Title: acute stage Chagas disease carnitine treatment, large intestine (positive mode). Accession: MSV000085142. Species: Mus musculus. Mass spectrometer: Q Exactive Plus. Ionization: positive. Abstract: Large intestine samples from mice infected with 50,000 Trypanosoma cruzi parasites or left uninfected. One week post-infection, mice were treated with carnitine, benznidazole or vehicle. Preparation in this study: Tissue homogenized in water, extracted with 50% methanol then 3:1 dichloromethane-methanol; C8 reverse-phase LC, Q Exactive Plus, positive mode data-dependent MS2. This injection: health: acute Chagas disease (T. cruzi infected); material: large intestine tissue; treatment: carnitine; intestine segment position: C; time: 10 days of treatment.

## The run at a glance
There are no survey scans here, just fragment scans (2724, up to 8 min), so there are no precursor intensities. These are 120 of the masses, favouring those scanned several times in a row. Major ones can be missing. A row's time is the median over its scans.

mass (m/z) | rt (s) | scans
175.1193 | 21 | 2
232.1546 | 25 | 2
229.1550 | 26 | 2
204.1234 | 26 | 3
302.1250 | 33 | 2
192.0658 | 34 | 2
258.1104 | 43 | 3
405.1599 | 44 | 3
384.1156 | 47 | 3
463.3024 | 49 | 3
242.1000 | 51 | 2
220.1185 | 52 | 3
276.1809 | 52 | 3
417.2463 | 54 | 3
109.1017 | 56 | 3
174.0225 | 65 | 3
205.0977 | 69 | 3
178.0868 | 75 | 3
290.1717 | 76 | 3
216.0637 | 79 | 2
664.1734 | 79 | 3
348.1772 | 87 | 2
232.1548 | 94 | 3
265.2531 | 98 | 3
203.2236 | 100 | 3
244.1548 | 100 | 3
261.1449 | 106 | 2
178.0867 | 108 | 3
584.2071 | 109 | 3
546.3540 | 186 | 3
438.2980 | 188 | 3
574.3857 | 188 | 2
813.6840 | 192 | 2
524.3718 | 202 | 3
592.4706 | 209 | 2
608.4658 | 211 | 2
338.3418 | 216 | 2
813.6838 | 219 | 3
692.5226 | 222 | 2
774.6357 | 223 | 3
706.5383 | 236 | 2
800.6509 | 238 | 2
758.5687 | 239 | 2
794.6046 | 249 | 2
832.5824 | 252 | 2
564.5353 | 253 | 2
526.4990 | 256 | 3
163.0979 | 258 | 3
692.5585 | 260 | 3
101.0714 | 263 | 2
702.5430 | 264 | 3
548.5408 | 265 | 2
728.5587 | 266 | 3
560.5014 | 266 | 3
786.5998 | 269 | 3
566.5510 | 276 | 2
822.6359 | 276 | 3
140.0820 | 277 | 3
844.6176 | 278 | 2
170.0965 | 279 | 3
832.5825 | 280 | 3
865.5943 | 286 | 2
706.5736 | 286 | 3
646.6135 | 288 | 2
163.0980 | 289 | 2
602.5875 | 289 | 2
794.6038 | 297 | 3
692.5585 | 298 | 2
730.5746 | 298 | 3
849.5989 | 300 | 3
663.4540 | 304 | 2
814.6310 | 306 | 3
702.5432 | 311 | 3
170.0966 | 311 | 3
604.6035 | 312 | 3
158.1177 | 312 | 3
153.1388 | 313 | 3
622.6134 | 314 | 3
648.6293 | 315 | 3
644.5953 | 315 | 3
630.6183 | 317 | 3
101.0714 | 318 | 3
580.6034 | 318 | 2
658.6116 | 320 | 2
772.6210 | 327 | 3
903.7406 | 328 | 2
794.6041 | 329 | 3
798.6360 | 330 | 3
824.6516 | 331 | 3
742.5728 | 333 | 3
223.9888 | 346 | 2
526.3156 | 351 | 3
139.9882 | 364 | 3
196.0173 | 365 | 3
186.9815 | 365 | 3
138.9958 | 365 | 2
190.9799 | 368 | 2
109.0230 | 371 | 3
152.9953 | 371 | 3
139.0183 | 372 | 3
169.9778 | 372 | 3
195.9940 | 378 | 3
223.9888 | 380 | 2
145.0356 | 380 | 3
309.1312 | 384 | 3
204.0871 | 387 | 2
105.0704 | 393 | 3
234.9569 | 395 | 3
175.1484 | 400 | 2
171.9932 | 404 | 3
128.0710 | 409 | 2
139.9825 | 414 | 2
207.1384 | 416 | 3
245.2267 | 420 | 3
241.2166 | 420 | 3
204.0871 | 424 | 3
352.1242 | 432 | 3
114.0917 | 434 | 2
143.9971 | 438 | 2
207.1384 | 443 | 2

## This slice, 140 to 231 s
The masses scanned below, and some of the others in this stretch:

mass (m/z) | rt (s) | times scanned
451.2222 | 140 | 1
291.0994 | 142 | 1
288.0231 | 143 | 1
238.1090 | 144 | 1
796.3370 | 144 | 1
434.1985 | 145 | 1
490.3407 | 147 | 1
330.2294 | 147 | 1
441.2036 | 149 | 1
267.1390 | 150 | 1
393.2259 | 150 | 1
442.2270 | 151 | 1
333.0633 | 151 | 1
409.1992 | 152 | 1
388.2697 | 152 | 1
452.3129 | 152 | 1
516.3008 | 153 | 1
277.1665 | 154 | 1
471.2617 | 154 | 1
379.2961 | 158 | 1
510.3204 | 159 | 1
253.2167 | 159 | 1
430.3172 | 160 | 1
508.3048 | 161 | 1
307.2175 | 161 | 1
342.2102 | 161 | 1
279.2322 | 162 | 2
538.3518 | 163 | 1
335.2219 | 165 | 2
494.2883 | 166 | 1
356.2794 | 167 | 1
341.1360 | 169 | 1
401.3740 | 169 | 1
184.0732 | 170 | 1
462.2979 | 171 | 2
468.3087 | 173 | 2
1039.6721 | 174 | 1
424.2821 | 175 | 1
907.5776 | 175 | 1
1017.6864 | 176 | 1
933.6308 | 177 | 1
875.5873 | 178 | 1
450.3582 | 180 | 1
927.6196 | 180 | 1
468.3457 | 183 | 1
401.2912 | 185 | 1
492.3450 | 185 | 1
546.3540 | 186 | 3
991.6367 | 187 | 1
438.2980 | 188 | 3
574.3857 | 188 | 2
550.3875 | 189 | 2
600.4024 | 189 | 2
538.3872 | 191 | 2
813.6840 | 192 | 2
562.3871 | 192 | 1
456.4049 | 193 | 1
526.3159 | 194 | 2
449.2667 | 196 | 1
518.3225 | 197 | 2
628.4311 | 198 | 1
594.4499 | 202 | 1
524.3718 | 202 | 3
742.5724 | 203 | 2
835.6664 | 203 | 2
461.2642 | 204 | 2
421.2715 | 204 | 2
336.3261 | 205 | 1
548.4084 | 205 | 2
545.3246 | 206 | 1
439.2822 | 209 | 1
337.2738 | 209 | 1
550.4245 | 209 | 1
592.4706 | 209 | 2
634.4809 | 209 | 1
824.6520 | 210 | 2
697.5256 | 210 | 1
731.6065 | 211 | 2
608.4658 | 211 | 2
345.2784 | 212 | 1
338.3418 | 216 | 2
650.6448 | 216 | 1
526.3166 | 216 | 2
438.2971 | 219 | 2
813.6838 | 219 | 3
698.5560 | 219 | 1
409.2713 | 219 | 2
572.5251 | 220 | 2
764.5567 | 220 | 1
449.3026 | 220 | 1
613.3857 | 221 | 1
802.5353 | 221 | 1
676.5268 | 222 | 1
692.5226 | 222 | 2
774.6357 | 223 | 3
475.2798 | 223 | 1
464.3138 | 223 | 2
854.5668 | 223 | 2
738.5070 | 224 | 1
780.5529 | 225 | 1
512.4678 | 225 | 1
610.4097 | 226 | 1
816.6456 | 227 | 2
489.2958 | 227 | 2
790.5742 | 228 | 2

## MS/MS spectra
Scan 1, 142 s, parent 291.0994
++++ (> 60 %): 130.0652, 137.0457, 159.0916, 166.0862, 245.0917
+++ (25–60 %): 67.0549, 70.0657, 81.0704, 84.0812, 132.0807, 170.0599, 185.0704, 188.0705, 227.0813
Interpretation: [M+H]+ of C14H14N2O5; best candidate, uncertain: Malonyltryptophan, O=C(O)CC(=O)NC(Cc1c[nH]c2ccccc12)C(=O)O.
Structure candidates for C14H14N2O5 [M+H]+, most likely first:
- Malonyltryptophan, O=C(O)CC(=O)NC(Cc1c[nH]c2ccccc12)C(=O)O 56%
- none of these 44%
Peak assignments:
- 245.0917 = C13H13N2O3+
- 227.0813 = C13H11N2O2+
- 188.0705 = C11H10NO2+
- 185.0704 = C11H9N2O+
- 170.0599 = C11H8NO+
- 166.0862 = C9H12NO2+
- 159.0916 = C10H11N2+
- 137.0457 = C4H9O5+
- 132.0807 = C9H10N+
- 130.0652 = C9H8N+
- 84.0812 = C5H10N+
- 81.0704 = C6H9+
- 70.0657 = C4H8N+
- 67.0549 = C5H7+

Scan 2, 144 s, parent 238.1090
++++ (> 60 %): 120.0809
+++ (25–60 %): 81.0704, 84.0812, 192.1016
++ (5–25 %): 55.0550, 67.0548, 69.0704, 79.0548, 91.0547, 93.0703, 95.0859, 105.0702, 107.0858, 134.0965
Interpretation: Best ion formula, uncertain: C12H16NO4+. Another ion of the same compound would help confirm this.
Peak assignments:
- 192.1016 = C11H14NO2+
- 134.0965 = C9H12N+
- 120.0809 = C8H10N+
- 107.0858 = C8H11+
- 105.0702 = C8H9+
- 95.0859 = C7H11+
- 93.0703 = C7H9+
- 91.0547 = C7H7+
- 84.0812 = C5H10N+
- 81.0704 = C6H9+
- 79.0548 = C6H7+
- 69.0704 = C5H9+
- 67.0548 = C5H7+
- 55.0550 = C4H7+

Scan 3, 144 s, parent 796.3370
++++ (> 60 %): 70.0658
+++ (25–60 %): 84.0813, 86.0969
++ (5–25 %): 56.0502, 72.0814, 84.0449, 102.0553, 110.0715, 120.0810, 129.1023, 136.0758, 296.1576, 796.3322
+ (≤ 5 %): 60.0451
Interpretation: Ion C32H51N7NaO15+, likely [M+Na]+ of C32H51N7O15; structure open. Another ion of the same compound would help confirm this.
Peak assignments:
- 796.3322 = C32H51N7NaO15+ (precursor)
- 136.0758 = C8H10NO+
- 129.1023 = C6H13N2O+
- 120.0810 = C8H10N+
- 110.0715 = C5H8N3+
- 102.0553 = C4H8NO2+
- 86.0969 = C5H12N+
- 84.0813 = C5H10N+
- 84.0449 = C4H6NO+
- 72.0814 = C4H10N+
- 70.0658 = C4H8N+
- 60.0451 = C2H6NO+
- 56.0502 = C3H6N+

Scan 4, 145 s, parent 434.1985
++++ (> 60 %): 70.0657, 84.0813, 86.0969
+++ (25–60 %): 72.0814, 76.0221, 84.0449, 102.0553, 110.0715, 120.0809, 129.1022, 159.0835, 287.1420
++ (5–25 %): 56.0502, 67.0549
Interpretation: Ion C18H32N3O7S+, likely [M+H]+ of C18H31N3O7S; structure open. This scan alone may not settle the call.
Structure candidates for C18H31N3O7S [M+H]+, most likely first:
- CCCCCC(=O)CCSCC(NC(=O)CCC(N)C(=O)O)C(=O)NCC(=O)O (in silico) 17%
- CCCCCC(CC=O)SCC(NC(=O)CCC(N)C(=O)O)C(=O)NCC(=O)O 3%
- none of these 80%
Peak assignments:
- 287.1420 = C13H23N2O3S+
- 159.0835 = C8H15OS+
- 129.1022 = C6H13N2O+
- 120.0809 = C8H10N+
- 110.0715 = C5H8N3+
- 102.0553 = C4H8NO2+
- 86.0969 = C5H12N+
- 84.0813 = C5H10N+
- 84.0449 = C4H6NO+
- 76.0221 = C2H6NS+
- 72.0814 = C4H10N+
- 70.0657 = C4H8N+
- 67.0549 = C5H7+
- 56.0502 = C3H6N+

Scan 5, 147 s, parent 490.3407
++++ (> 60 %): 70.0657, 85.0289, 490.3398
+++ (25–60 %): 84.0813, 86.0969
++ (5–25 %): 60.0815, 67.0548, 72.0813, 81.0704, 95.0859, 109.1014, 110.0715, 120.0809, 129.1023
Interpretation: Small ions: 120.0809 C8H10N+, 109.1014 C8H13+, 95.0859 C7H11+, 86.0969 C5H12N+, 85.0289 C4H5O2+, 84.0813 C5H10N+, 81.0704 C6H9+, 72.0813 C4H10N+, 70.0657 C4H8N+, 67.0548 C5H7+, 60.0815 C3H10N+. Often a marker: 120.0809 (phenylalanine immonium), 85.0289 (the acylcarnitine marker), 84.0813 (lysine or pipecolate immonium); isomers are possible.

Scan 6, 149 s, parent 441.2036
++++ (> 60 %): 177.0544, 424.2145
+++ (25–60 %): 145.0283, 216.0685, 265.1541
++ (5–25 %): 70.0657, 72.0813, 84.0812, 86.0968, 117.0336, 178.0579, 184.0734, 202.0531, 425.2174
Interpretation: Likely Diferuloyl putrescine, COc1cc(C=CC(=O)NCCCCNC(=O)C=Cc2ccc(O)c(OC)c2)ccc1O (C24H28N2O6, [M+H]+). This scan alone may not settle the call.
Structure candidates for C24H28N2O6 [M+H]+, most likely first:
- Diferuloyl putrescine, COc1cc(C=CC(=O)NCCCCNC(=O)C=Cc2ccc(O)c(OC)c2)ccc1O 74%
- none of these 26%
Peak assignments:
- 265.1541 = C14H21N2O3+ (*NCCCCNC(=O)C=Cc1ccc(O)c(OC)c1)
- 216.0685 = C15H8N2+•
- 177.0544 = C10H9O3+ feruloyl acylium
- 145.0283 = C9H5O2+
- 117.0336 = C8H5O+
- 86.0968 = C5H12N+
- 84.0812 = C5H10N+
- 72.0813 = C4H10N+
- 70.0657 = C4H8N+

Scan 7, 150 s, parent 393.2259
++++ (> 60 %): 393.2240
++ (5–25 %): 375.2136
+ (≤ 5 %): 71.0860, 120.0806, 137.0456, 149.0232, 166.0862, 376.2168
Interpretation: [M+Na]+ of C20H34O6; best candidate, uncertain: 6-keto-PGF1a, CCCCCC(O)C=CC1C(O)CC(O)C1CC(=O)CCCCC(=O)O. Likely class: Fatty Acyls.
Structure candidates for C20H34O6 [M+Na]+, most likely first:
- 6-keto-PGF1a, CCCCCC(O)C=CC1C(O)CC(O)C1CC(=O)CCCCC(=O)O 63%
- TXB2, CCCCCC(O)C=CC1OC(O)CC(O)C1CC=CCCCC(=O)O 12%
- 19R-Hydroxy-PGE1, CC(O)CCCC(O)C=CC1C(O)CC(=O)C1CCCCCCC(=O)O 6%
- none of these 19%
Peak assignments:
- 393.2240 = C20H34NaO6+ (precursor)
- 375.2136 = C20H32NaO5+
- 149.0232 = C8H5O3+

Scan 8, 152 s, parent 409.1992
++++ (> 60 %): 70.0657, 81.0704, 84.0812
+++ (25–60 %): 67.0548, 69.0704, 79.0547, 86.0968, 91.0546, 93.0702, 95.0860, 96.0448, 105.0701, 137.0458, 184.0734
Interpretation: Comes out with scan 7, and together they fit one molecule, C20H34O6, as [M+Na]+ there and [M+K]+ here. Without that clue: Small ions: 105.0701 C8H9+, 96.0448 C5H6NO+, 95.0860 C7H11+, 93.0702 C7H9+, 91.0546 C7H7+, 86.0968 C5H12N+, 84.0812 C5H10N+, 81.0704 C6H9+, 79.0547 C6H7+, 70.0657 C4H8N+, 69.0704 C5H9+, 67.0548 C5H7+. Often a marker: 91.0546 (benzyl or tropylium), 84.0812 (lysine or pipecolate immonium), 70.0657 (proline immonium); isomers are possible.

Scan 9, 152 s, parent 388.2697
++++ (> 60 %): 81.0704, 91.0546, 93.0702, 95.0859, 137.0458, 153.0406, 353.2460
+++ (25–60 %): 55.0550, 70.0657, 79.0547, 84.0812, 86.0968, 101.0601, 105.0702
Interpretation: Comes out with scan 7, and together they fit one molecule, C20H34O6, as [M+Na]+ there and [M+NH4]+ here. That would make the ion C20H38NO6+.
Peak assignments:
- 153.0406 = C4H9O6+
- 137.0458 = C4H9O5+
- 105.0702 = C8H9+
- 101.0601 = C5H9O2+
- 95.0859 = C7H11+
- 93.0702 = C7H9+
- 91.0546 = C7H7+
- 81.0704 = C6H9+
- 79.0547 = C6H7+
- 55.0550 = C4H7+

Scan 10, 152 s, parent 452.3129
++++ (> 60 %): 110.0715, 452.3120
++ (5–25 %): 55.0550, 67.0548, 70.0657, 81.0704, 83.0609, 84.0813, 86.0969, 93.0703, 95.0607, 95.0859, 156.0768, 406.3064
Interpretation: Ion C24H42N3O5+, likely [M+H]+ of C24H41N3O5; structure open. This scan alone may not settle the call.
Structure candidates for C24H41N3O5 [M+H]+, most likely first:
- O=C(O)CCCCCCCCCCCCCCCCC(=O)NC(Cc1cnc[nH]1)C(=O)O (in silico) 7%
- O=C(CCCCCCCC1OC1CCCCCCCCO)NC(Cc1cnc[nH]1)C(=O)O (in silico) 4%
- none of these 89%
Peak assignments:
- 452.3120 = C24H42N3O5+ (precursor)
- 406.3064 = C23H40N3O3+
- 156.0768 = C6H10N3O2+
- 110.0715 = C5H8N3+
- 95.0859 = C7H11+
- 95.0607 = C5H7N2+
- 93.0703 = C7H9+
- 86.0969 = C5H12N+
- 84.0813 = C5H10N+
- 83.0609 = C4H7N2+
- 81.0704 = C6H9+
- 70.0657 = C4H8N+
- 67.0548 = C5H7+
- 55.0550 = C4H7+

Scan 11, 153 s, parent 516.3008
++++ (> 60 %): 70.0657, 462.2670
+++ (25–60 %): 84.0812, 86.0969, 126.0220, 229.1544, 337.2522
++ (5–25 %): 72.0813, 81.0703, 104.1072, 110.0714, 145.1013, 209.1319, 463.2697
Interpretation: Ion C26H46NO7S+, likely [M+H]+ of C26H45NO7S; structure open.
Structure candidates for C26H45NO7S [M+H]+, most likely first:
- CC(CCC(=O)NCCS(=O)(=O)O)C1CCC2C3(O)CCC4CC(O)CCC4(C)C3CC(O)C12C 8%
- taurohyocholic acid, CC(CCC(=O)NCCS(=O)(=O)O)C1CCC2C3C(O)C(O)C4CC(O)CCC4(C)C3CCC12C 3%
- none of these 89%
Peak assignments:
- 462.2670 = C26H40NO4S+
- 337.2522 = C24H33O+
- 209.1319 = C16H17+
- 145.1013 = C11H13+
- 126.0220 = C2H8NO3S+
- 104.1072 = C5H14NO+
- 86.0969 = C5H12N+
- 84.0812 = C5H10N+
- 81.0703 = C6H9+
- 72.0813 = C4H10N+
- 70.0657 = C4H8N+

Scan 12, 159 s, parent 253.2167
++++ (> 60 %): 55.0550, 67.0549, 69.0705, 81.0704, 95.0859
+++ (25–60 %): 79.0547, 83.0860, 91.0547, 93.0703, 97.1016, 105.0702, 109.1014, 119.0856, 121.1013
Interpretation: Small ions: 121.1013 C9H13+, 109.1014 C8H13+, 97.1016 C7H13+, 95.0859 C7H11+, 93.0703 C7H9+, 83.0860 C6H11+, 81.0704 C6H9+, 79.0547 C6H7+, 69.0705 C5H9+, 67.0549 C5H7+, 55.0550 C4H7+.

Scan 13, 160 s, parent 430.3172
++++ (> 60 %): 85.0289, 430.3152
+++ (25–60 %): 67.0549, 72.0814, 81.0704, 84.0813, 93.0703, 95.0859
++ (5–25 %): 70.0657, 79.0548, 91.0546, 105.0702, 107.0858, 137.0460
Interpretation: Lipid: CAR 16:1;O2 (C23H43NO6, [M+H]+).
Peak assignments:
- 430.3152 = C23H44NO6+ (precursor)
- 107.0858 = C8H11+
- 105.0702 = C8H9+
- 95.0859 = C7H11+
- 93.0703 = C7H9+
- 91.0546 = C7H7+
- 85.0289 = C4H5O2+
- 84.0813 = C5H10N+
- 81.0704 = C6H9+
- 79.0548 = C6H7+
- 72.0814 = C4H10N+
- 70.0657 = C4H8N+
- 67.0549 = C5H7+

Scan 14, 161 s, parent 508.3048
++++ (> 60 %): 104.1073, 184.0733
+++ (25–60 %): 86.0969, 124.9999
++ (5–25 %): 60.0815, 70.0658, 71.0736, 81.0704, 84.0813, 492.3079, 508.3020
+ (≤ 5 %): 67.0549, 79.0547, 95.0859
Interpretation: Ion C24H47NO8P+, likely [M+H]+ of C24H46NO8P; structure open. Likely class: Glycerophospholipids.
Peak assignments:
- 508.3020 = C24H47NO8P+ (precursor)
- 184.0733 = C5H15NO4P+
- 124.9999 = C2H6O4P+
- 104.1073 = C5H14NO+
- 95.0859 = C7H11+
- 86.0969 = C5H12N+
- 84.0813 = C5H10N+
- 81.0704 = C6H9+
- 79.0547 = C6H7+
- 70.0658 = C4H8N+
- 67.0549 = C5H7+
- 60.0815 = C3H10N+

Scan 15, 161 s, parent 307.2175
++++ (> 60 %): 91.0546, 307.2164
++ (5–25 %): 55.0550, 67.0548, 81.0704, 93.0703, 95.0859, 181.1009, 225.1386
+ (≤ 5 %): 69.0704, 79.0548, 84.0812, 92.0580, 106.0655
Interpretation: Best ion formula, uncertain: C21H27N2+.
Peak assignments:
- 307.2164 = C21H27N2+ (precursor)
- 225.1386 = C15H17N2+
- 181.1009 = C14H13+
- 106.0655 = C7H8N+
- 95.0859 = C7H11+
- 93.0703 = C7H9+
- 91.0546 = C7H7+
- 84.0812 = C5H10N+
- 81.0704 = C6H9+
- 79.0548 = C6H7+
- 69.0704 = C5H9+
- 67.0548 = C5H7+
- 55.0550 = C4H7+

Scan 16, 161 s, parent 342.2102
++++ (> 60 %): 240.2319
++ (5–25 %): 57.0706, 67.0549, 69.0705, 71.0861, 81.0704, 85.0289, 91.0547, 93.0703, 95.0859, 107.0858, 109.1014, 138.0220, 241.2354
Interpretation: Formula candidates: C18H32NO3S+, score 0.86. Top candidate: [M+H]+ of C18H31NO3S. Under C18H32NO3S+: fragments: 240.2319 C15H30NO+, 138.0220 C3H8NO3S+, 109.1014 C8H13+, 107.0858 C8H11+, 95.0859 C7H11+, 93.0703 C7H9+, 91.0547 C7H7+, 85.0289 C4H5O2+, 81.0704 C6H9+, 71.0861 C5H11+, 69.0705 C5H9+, 67.0549 C5H7+, 57.0706 C4H9+.

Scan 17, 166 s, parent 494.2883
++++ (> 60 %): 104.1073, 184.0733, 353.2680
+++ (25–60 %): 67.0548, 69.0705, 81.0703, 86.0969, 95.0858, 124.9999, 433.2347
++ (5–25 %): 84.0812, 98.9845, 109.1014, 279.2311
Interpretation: Best ion formula, uncertain: C23H45NO8P+. Another ion of the same compound would help confirm this.
Peak assignments:
- 433.2347 = C21H38O7P+
- 353.2680 = C21H37O4+
- 279.2311 = C18H31O2+
- 184.0733 = C5H15NO4P+
- 124.9999 = C2H6O4P+
- 109.1014 = C8H13+
- 104.1073 = C5H14NO+
- 98.9845 = H4O4P+
- 95.0858 = C7H11+
- 86.0969 = C5H12N+
- 84.0812 = C5H10N+
- 81.0703 = C6H9+
- 69.0705 = C5H9+
- 67.0548 = C5H7+

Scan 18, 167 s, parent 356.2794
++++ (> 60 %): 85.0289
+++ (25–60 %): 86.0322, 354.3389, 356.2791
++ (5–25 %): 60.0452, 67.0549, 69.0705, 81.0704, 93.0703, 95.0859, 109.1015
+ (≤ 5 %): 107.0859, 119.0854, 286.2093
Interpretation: Best ion formula, uncertain: C20H38NO4+.
Peak assignments:
- 356.2791 = C20H38NO4+ (precursor)
- 119.0854 = C9H11+
- 109.1015 = C8H13+
- 107.0859 = C8H11+
- 95.0859 = C7H11+
- 93.0703 = C7H9+
- 85.0289 = C4H5O2+
- 81.0704 = C6H9+
- 69.0705 = C5H9+
- 67.0549 = C5H7+
- 60.0452 = C2H6NO+

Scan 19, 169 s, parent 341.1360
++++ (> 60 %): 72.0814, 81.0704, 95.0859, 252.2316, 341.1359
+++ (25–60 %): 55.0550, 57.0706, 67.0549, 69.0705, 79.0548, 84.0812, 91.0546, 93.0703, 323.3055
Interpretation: Small ions: 95.0859 C7H11+, 93.0703 C7H9+, 91.0546 C7H7+, 84.0812 C5H10N+, 81.0704 C6H9+, 79.0548 C6H7+, 72.0814 C4H10N+, 69.0705 C5H9+, 67.0549 C5H7+, 57.0706 C4H9+, 55.0550 C4H7+. Often a marker: 91.0546 (benzyl or tropylium), 84.0812 (lysine or pipecolate immonium); isomers are possible.

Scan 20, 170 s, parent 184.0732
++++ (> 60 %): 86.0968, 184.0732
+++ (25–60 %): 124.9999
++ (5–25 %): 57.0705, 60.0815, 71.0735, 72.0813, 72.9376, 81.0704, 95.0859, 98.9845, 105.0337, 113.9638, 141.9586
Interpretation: The ion is C5H15NO4P+. This scan alone may not settle the call.
Peak assignments:
- 184.0732 = C5H15NO4P+ (precursor)
- 124.9999 = C2H6O4P+
- 98.9845 = H4O4P+
- 86.0968 = C5H12N+
- 72.0813 = C4H10N+
- 60.0815 = C3H10N+
- 57.0705 = C4H9+

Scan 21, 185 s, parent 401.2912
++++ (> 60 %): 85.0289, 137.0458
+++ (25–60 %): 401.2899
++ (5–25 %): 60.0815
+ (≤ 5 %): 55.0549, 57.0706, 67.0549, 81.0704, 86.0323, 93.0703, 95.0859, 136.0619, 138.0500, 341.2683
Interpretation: Small ions: 85.0289 C4H5O2+, 60.0815 C3H10N+. Often a marker: 85.0289 (the acylcarnitine marker); isomers are possible. Formula candidates: C23H37N4O2+, score 0.16.

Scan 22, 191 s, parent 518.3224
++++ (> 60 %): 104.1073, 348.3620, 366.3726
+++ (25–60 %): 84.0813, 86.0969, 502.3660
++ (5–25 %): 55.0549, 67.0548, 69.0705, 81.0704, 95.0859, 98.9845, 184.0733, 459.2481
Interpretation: Likely the lipid LPC 16:0 (C24H50NO7P, [M+Na]+).
Peak assignments:
- 459.2481 = C21H41NaO7P+
- 348.3620 = C22H47NNa+
- 104.1073 = C5H14NO+
- 95.0859 = C7H11+
- 86.0969 = C5H12N+
- 84.0813 = C5H10N+
- 81.0704 = C6H9+
- 69.0705 = C5H9+
- 67.0548 = C5H7+
- 55.0549 = C4H7+

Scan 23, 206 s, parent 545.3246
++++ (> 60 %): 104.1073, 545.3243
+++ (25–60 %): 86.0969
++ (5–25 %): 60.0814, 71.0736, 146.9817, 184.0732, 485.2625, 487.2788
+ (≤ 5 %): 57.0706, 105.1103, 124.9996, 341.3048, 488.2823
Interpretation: Small ions: 104.1073 C5H14NO+, 86.0969 C5H12N+, 60.0814 C3H10N+. Often a marker: 104.1073 (choline); isomers are possible.

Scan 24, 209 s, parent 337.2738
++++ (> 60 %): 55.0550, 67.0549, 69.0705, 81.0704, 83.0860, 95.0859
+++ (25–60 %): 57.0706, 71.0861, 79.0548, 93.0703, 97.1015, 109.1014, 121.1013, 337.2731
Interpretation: Likely the lipid MG 18:2 (C21H38O4, [M+H-H2O]+).
Peak assignments:
- 337.2731 = C21H37O3+ (precursor)
- 121.1013 = C9H13+
- 109.1014 = C8H13+
- 97.1015 = C7H13+
- 95.0859 = C7H11+
- 93.0703 = C7H9+
- 83.0860 = C6H11+
- 81.0704 = C6H9+
- 79.0548 = C6H7+
- 71.0861 = C5H11+
- 69.0705 = C5H9+
- 67.0549 = C5H7+
- 57.0706 = C4H9+
- 55.0550 = C4H7+

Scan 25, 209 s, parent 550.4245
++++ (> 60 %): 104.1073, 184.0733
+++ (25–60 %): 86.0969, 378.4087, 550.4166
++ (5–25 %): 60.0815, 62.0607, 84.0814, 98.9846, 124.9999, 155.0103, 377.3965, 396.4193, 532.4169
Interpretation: A weak lead: LPE O-24:1, C29H60NO6P, [M+H]+. This scan alone may not settle the call.
Peak assignments:
- 532.4169 = C29H59NO5P+
- 396.4193 = C26H54NO+
- 378.4087 = C26H52N+
- 184.0733 = C5H15NO4P+
- 155.0103 = C3H8O5P+
- 124.9999 = C2H6O4P+
- 104.1073 = C5H14NO+
- 98.9846 = H4O4P+
- 86.0969 = C5H12N+
- 84.0814 = C5H10N+
- 62.0607 = C2H8NO+
- 60.0815 = C3H10N+

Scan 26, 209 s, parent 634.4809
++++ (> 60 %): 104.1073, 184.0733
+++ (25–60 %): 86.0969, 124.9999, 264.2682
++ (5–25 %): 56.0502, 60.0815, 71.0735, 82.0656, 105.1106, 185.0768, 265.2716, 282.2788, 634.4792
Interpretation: Ion C34H69NO7P+, likely [M+H]+ of C34H68NO7P; structure open.
Peak assignments:
- 634.4792 = C34H69NO7P+ (precursor)
- 282.2788 = C18H36NO+
- 264.2682 = C18H34N+
- 184.0733 = C5H15NO4P+
- 124.9999 = C2H6O4P+
- 104.1073 = C5H14NO+
- 86.0969 = C5H12N+
- 82.0656 = C5H8N+
- 60.0815 = C3H10N+
- 56.0502 = C3H6N+

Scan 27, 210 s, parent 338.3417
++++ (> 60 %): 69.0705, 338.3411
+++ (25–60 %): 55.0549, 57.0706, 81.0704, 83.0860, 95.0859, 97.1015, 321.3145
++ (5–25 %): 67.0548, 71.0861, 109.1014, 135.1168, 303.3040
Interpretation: Ion C22H44NO+, likely [M+H]+ of C22H43NO; structure open. Likely class: Fatty Acyls.
Peak assignments:
- 338.3411 = C22H44NO+ (precursor)
- 321.3145 = C22H41O+
- 303.3040 = C22H39+
- 135.1168 = C10H15+
- 109.1014 = C8H13+
- 97.1015 = C7H13+
- 95.0859 = C7H11+
- 83.0860 = C6H11+
- 81.0704 = C6H9+
- 71.0861 = C5H11+
- 69.0705 = C5H9+
- 67.0548 = C5H7+
- 57.0706 = C4H9+
- 55.0549 = C4H7+

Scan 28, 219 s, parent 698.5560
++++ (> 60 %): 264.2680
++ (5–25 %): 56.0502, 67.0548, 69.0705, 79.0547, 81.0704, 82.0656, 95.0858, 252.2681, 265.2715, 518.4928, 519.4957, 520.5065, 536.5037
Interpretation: Level 3: HexCer 18:1;O2/16:1 | C40H75NO8 | [M+H]+.
Peak assignments:
- 536.5037 = C34H66NO3+
- 518.4928 = C34H64NO2+
- 264.2680 = C18H34N+
- 252.2681 = C17H34N+
- 95.0858 = C7H11+
- 82.0656 = C5H8N+
- 81.0704 = C6H9+
- 79.0547 = C6H7+
- 69.0705 = C5H9+
- 67.0548 = C5H7+
- 56.0502 = C3H6N+

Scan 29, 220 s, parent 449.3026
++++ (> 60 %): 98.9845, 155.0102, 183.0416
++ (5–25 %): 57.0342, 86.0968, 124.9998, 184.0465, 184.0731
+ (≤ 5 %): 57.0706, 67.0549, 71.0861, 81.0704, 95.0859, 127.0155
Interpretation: The ion is C23H46O6P+. Another ion of the same compound would help confirm this.
Peak assignments:
- 183.0416 = C5H12O5P+
- 155.0102 = C3H8O5P+
- 124.9998 = C2H6O4P+
- 98.9845 = H4O4P+
- 95.0859 = C7H11+
- 81.0704 = C6H9+
- 57.0706 = C4H9+
- 57.0342 = C3H5O+

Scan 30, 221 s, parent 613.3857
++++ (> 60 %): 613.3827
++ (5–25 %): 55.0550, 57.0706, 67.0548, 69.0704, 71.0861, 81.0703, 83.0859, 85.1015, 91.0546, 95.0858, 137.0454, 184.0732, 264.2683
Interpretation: Small ions: 95.0858 C7H11+, 91.0546 C7H7+, 85.1015 C6H13+, 83.0859 C6H11+, 81.0703 C6H9+, 71.0861 C5H11+, 69.0704 C5H9+, 67.0548 C5H7+, 57.0706 C4H9+, 55.0550 C4H7+. Often a marker: 91.0546 (benzyl or tropylium); isomers are possible. Formula candidates: C35H53N2O7+, score 0.11.

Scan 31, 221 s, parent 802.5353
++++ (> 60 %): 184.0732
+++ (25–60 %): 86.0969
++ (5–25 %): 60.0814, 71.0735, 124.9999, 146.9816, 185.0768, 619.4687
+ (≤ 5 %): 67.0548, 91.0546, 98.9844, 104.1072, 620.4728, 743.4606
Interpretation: The ion is C44H78NNaO8P+. Another ion of the same compound would help confirm this.
Peak assignments:
- 146.9816 = C2H5NaO4P+
- 86.0969 = C5H12N+
- 60.0814 = C3H10N+

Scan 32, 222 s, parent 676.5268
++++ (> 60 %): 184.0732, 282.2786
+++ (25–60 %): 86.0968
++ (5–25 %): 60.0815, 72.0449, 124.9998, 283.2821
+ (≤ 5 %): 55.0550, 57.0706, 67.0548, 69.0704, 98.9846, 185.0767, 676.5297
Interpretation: [M+H]+ of PC O-29:1, C37H74NO7P (rule-based lipid annotation).
Peak assignments:
- 676.5297 = C37H75NO7P+ (precursor)
- 282.2786 = C18H36NO+
- 184.0732 = C5H15NO4P+
- 124.9998 = C2H6O4P+
- 86.0968 = C5H12N+
- 72.0449 = C3H6NO+
- 60.0815 = C3H10N+

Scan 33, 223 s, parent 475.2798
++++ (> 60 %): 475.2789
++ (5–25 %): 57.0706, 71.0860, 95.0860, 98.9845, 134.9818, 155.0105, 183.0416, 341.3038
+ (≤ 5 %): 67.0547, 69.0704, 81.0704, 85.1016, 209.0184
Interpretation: Formula C22H45O7P ([M+Na]+), rings plus double bonds: 1. No structure assigned.
Peak assignments:
- 475.2789 = C22H45NaO7P+ (precursor)
- 209.0184 = C4H11NaO6P+
- 134.9818 = CH5NaO4P+
- 95.0860 = C7H11+
- 85.1016 = C6H13+
- 81.0704 = C6H9+
- 71.0860 = C5H11+
- 69.0704 = C5H9+
- 67.0547 = C5H7+
- 57.0706 = C4H9+

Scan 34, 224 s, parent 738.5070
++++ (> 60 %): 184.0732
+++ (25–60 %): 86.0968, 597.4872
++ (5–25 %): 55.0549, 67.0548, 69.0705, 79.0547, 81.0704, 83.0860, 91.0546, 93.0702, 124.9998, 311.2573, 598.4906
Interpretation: The ion is C41H73NO8P+. Likely class: Glycerophospholipids.
Peak assignments:
- 311.2573 = C19H35O3+
- 184.0732 = C5H15NO4P+
- 124.9998 = C2H6O4P+
- 93.0702 = C7H9+
- 91.0546 = C7H7+
- 86.0968 = C5H12N+
- 83.0860 = C6H11+
- 81.0704 = C6H9+
- 79.0547 = C6H7+
- 69.0705 = C5H9+
- 67.0548 = C5H7+
- 55.0549 = C4H7+

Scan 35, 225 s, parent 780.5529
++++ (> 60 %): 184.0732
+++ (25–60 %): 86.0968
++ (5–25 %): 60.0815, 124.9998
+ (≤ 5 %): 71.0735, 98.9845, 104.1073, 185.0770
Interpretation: Level 3: PC 36:5 | C44H78NO8P | [M+H]+.
Peak assignments:
- 184.0732 = C5H15NO4P+
- 124.9998 = C2H6O4P+
- 86.0968 = C5H12N+
- 60.0815 = C3H10N+

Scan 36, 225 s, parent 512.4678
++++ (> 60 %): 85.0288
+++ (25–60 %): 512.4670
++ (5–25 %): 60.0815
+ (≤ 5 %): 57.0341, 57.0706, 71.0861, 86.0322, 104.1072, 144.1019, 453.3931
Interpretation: CAR 24:0, C31H61NO4, [M+H]+; acylcarnitine by its class-specific fragments.
Peak assignments:
- 512.4670 = C31H62NO4+ (precursor)
- 85.0288 = C4H5O2+
- 60.0815 = C3H10N+

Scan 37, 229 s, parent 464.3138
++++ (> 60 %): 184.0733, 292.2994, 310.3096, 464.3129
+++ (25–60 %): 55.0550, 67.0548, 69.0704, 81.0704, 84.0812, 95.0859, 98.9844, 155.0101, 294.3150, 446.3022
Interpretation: [M+H]+ of LPE O-18:2, C23H46NO6P.
Peak assignments:
- 464.3129 = C23H47NO6P+ (precursor)
- 446.3022 = C23H45NO5P+
- 310.3096 = C20H40NO+
- 294.3150 = C20H40N+
- 292.2994 = C20H38N+
- 184.0733 = C5H15NO4P+
- 155.0101 = C3H8O5P+
- 98.9844 = H4O4P+
- 95.0859 = C7H11+
- 84.0812 = C5H10N+
- 81.0704 = C6H9+
- 69.0704 = C5H9+
- 67.0548 = C5H7+
- 55.0550 = C4H7+

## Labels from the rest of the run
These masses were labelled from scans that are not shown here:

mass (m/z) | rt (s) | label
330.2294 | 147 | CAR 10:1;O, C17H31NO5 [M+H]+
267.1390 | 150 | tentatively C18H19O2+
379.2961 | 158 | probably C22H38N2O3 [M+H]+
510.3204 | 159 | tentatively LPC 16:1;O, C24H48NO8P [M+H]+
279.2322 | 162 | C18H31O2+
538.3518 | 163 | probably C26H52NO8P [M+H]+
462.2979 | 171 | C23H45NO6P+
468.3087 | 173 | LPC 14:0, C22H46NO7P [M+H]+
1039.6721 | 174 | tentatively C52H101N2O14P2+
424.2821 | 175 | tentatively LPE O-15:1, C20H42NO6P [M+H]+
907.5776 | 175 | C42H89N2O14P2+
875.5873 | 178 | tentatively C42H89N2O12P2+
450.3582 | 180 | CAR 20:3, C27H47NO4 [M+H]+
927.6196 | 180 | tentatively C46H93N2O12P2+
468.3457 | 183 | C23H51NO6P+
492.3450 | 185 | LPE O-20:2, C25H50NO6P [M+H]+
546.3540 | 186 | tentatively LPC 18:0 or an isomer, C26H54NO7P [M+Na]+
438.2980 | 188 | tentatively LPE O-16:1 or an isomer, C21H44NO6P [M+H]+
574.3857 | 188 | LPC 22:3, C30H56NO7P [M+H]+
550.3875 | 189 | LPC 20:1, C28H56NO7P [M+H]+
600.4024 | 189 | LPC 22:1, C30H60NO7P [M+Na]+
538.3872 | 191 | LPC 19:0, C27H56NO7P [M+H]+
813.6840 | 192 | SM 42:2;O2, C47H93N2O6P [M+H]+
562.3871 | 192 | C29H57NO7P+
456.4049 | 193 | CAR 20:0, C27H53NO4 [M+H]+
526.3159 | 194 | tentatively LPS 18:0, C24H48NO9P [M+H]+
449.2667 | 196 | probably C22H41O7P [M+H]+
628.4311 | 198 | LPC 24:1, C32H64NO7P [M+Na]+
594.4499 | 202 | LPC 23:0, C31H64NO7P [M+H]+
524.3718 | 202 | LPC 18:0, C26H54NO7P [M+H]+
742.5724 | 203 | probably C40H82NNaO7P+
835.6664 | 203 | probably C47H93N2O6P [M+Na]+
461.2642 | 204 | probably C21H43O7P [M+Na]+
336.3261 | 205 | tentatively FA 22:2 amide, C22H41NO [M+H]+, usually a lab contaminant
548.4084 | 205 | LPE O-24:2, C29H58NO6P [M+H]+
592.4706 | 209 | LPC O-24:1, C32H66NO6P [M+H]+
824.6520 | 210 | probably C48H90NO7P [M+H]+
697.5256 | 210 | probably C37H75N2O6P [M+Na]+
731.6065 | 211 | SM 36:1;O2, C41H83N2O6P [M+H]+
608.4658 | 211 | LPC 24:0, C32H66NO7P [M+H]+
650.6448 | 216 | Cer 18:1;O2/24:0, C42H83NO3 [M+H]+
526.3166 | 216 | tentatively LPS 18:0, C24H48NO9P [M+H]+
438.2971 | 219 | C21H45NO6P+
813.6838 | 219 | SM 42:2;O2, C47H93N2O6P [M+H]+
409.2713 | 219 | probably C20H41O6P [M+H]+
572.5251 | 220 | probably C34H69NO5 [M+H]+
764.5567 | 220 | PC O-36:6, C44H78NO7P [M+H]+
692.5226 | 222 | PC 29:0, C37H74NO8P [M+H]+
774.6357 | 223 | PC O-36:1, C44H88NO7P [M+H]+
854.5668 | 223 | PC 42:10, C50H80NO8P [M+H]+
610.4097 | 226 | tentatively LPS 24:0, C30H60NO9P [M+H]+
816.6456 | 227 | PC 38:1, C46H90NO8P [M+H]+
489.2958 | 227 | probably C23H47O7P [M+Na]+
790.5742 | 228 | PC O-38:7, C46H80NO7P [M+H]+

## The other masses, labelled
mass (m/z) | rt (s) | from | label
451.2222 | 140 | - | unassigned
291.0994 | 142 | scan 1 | tentatively Malonyltryptophan, C14H14N2O5 [M+H]+
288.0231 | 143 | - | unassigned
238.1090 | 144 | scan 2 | tentatively C12H16NO4+
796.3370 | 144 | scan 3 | probably C32H51N7O15 [M+Na]+
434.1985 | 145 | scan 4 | probably C18H31N3O7S [M+H]+
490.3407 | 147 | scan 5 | unassigned
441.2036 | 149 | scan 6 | likely Diferuloyl putrescine, C24H28N2O6 [M+H]+
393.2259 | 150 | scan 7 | tentatively 6-keto-PGF1a, C20H34O6 [M+Na]+
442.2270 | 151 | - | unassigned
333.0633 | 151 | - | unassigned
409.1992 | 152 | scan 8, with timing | probably [M+K]+ of the molecule that gives 393.2259 (tentatively 6-keto-PGF1a)
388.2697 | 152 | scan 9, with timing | probably [M+NH4]+ of the molecule that gives 393.2259 (tentatively 6-keto-PGF1a)
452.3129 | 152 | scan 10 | probably C24H41N3O5 [M+H]+
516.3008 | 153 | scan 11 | probably C26H45NO7S [M+H]+
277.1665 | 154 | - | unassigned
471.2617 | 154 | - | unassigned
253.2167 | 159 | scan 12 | unassigned
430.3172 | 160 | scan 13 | CAR 16:1;O2, C23H43NO6 [M+H]+
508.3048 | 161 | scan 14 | probably C24H46NO8P [M+H]+
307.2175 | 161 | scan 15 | tentatively C21H27N2+
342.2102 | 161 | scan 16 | unassigned
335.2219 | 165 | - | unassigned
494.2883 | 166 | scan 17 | tentatively C23H45NO8P+
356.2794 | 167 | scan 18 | tentatively C20H38NO4+
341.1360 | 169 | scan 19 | unassigned
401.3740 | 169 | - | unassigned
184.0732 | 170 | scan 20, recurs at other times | probably C5H15NO4P+ (perhaps background, or a peak's tail)
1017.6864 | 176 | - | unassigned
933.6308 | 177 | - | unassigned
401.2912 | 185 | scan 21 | unassigned
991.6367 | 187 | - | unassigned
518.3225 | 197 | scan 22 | likely LPC 16:0, C24H50NO7P [M+Na]+
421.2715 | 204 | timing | probably [M+H-H2O]+ of the molecule that gives 461.2642 (C21H43O7P)
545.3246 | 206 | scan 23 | unassigned
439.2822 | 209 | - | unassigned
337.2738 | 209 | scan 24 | likely MG 18:2, C21H38O4 [M+H-H2O]+
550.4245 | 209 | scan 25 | tentatively LPE O-24:1, C29H60NO6P [M+H]+
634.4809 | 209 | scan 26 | probably C34H68NO7P [M+H]+
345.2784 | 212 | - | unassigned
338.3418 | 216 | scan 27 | probably C22H43NO [M+H]+
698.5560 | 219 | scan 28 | HexCer 18:1;O2/16:1, C40H75NO8 [M+H]+
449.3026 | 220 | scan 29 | probably C23H46O6P+
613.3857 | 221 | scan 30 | unassigned
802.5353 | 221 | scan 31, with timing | probably [M+Na]+ of the molecule that gives 780.5529 (PC 36:5)
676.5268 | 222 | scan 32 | PC O-29:1, C37H74NO7P [M+H]+
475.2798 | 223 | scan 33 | probably C22H45O7P [M+Na]+
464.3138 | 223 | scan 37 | LPE O-18:2, C23H46NO6P [M+H]+
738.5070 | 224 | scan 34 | C41H73NO8P+
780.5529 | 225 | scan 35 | PC 36:5, C44H78NO8P [M+H]+
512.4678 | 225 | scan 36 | CAR 24:0, C31H61NO4 [M+H]+

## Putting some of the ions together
- At 150 s, 3 masses probably come from one molecule, tentatively 6-keto-PGF1a (C20H34O6): 393.2259 [M+Na]+, 388.2697 [M+NH4]+ and 409.1992 [M+K]+.
- At 204 s, 2 masses probably come from one molecule, C21H43O7P: 461.2642 [M+Na]+ and 421.2715 [M+H-H2O]+.
- At 225 s, 2 masses probably come from one molecule, PC 36:5 (C44H78NO8P): 780.5529 [M+H]+ and 802.5353 [M+Na]+.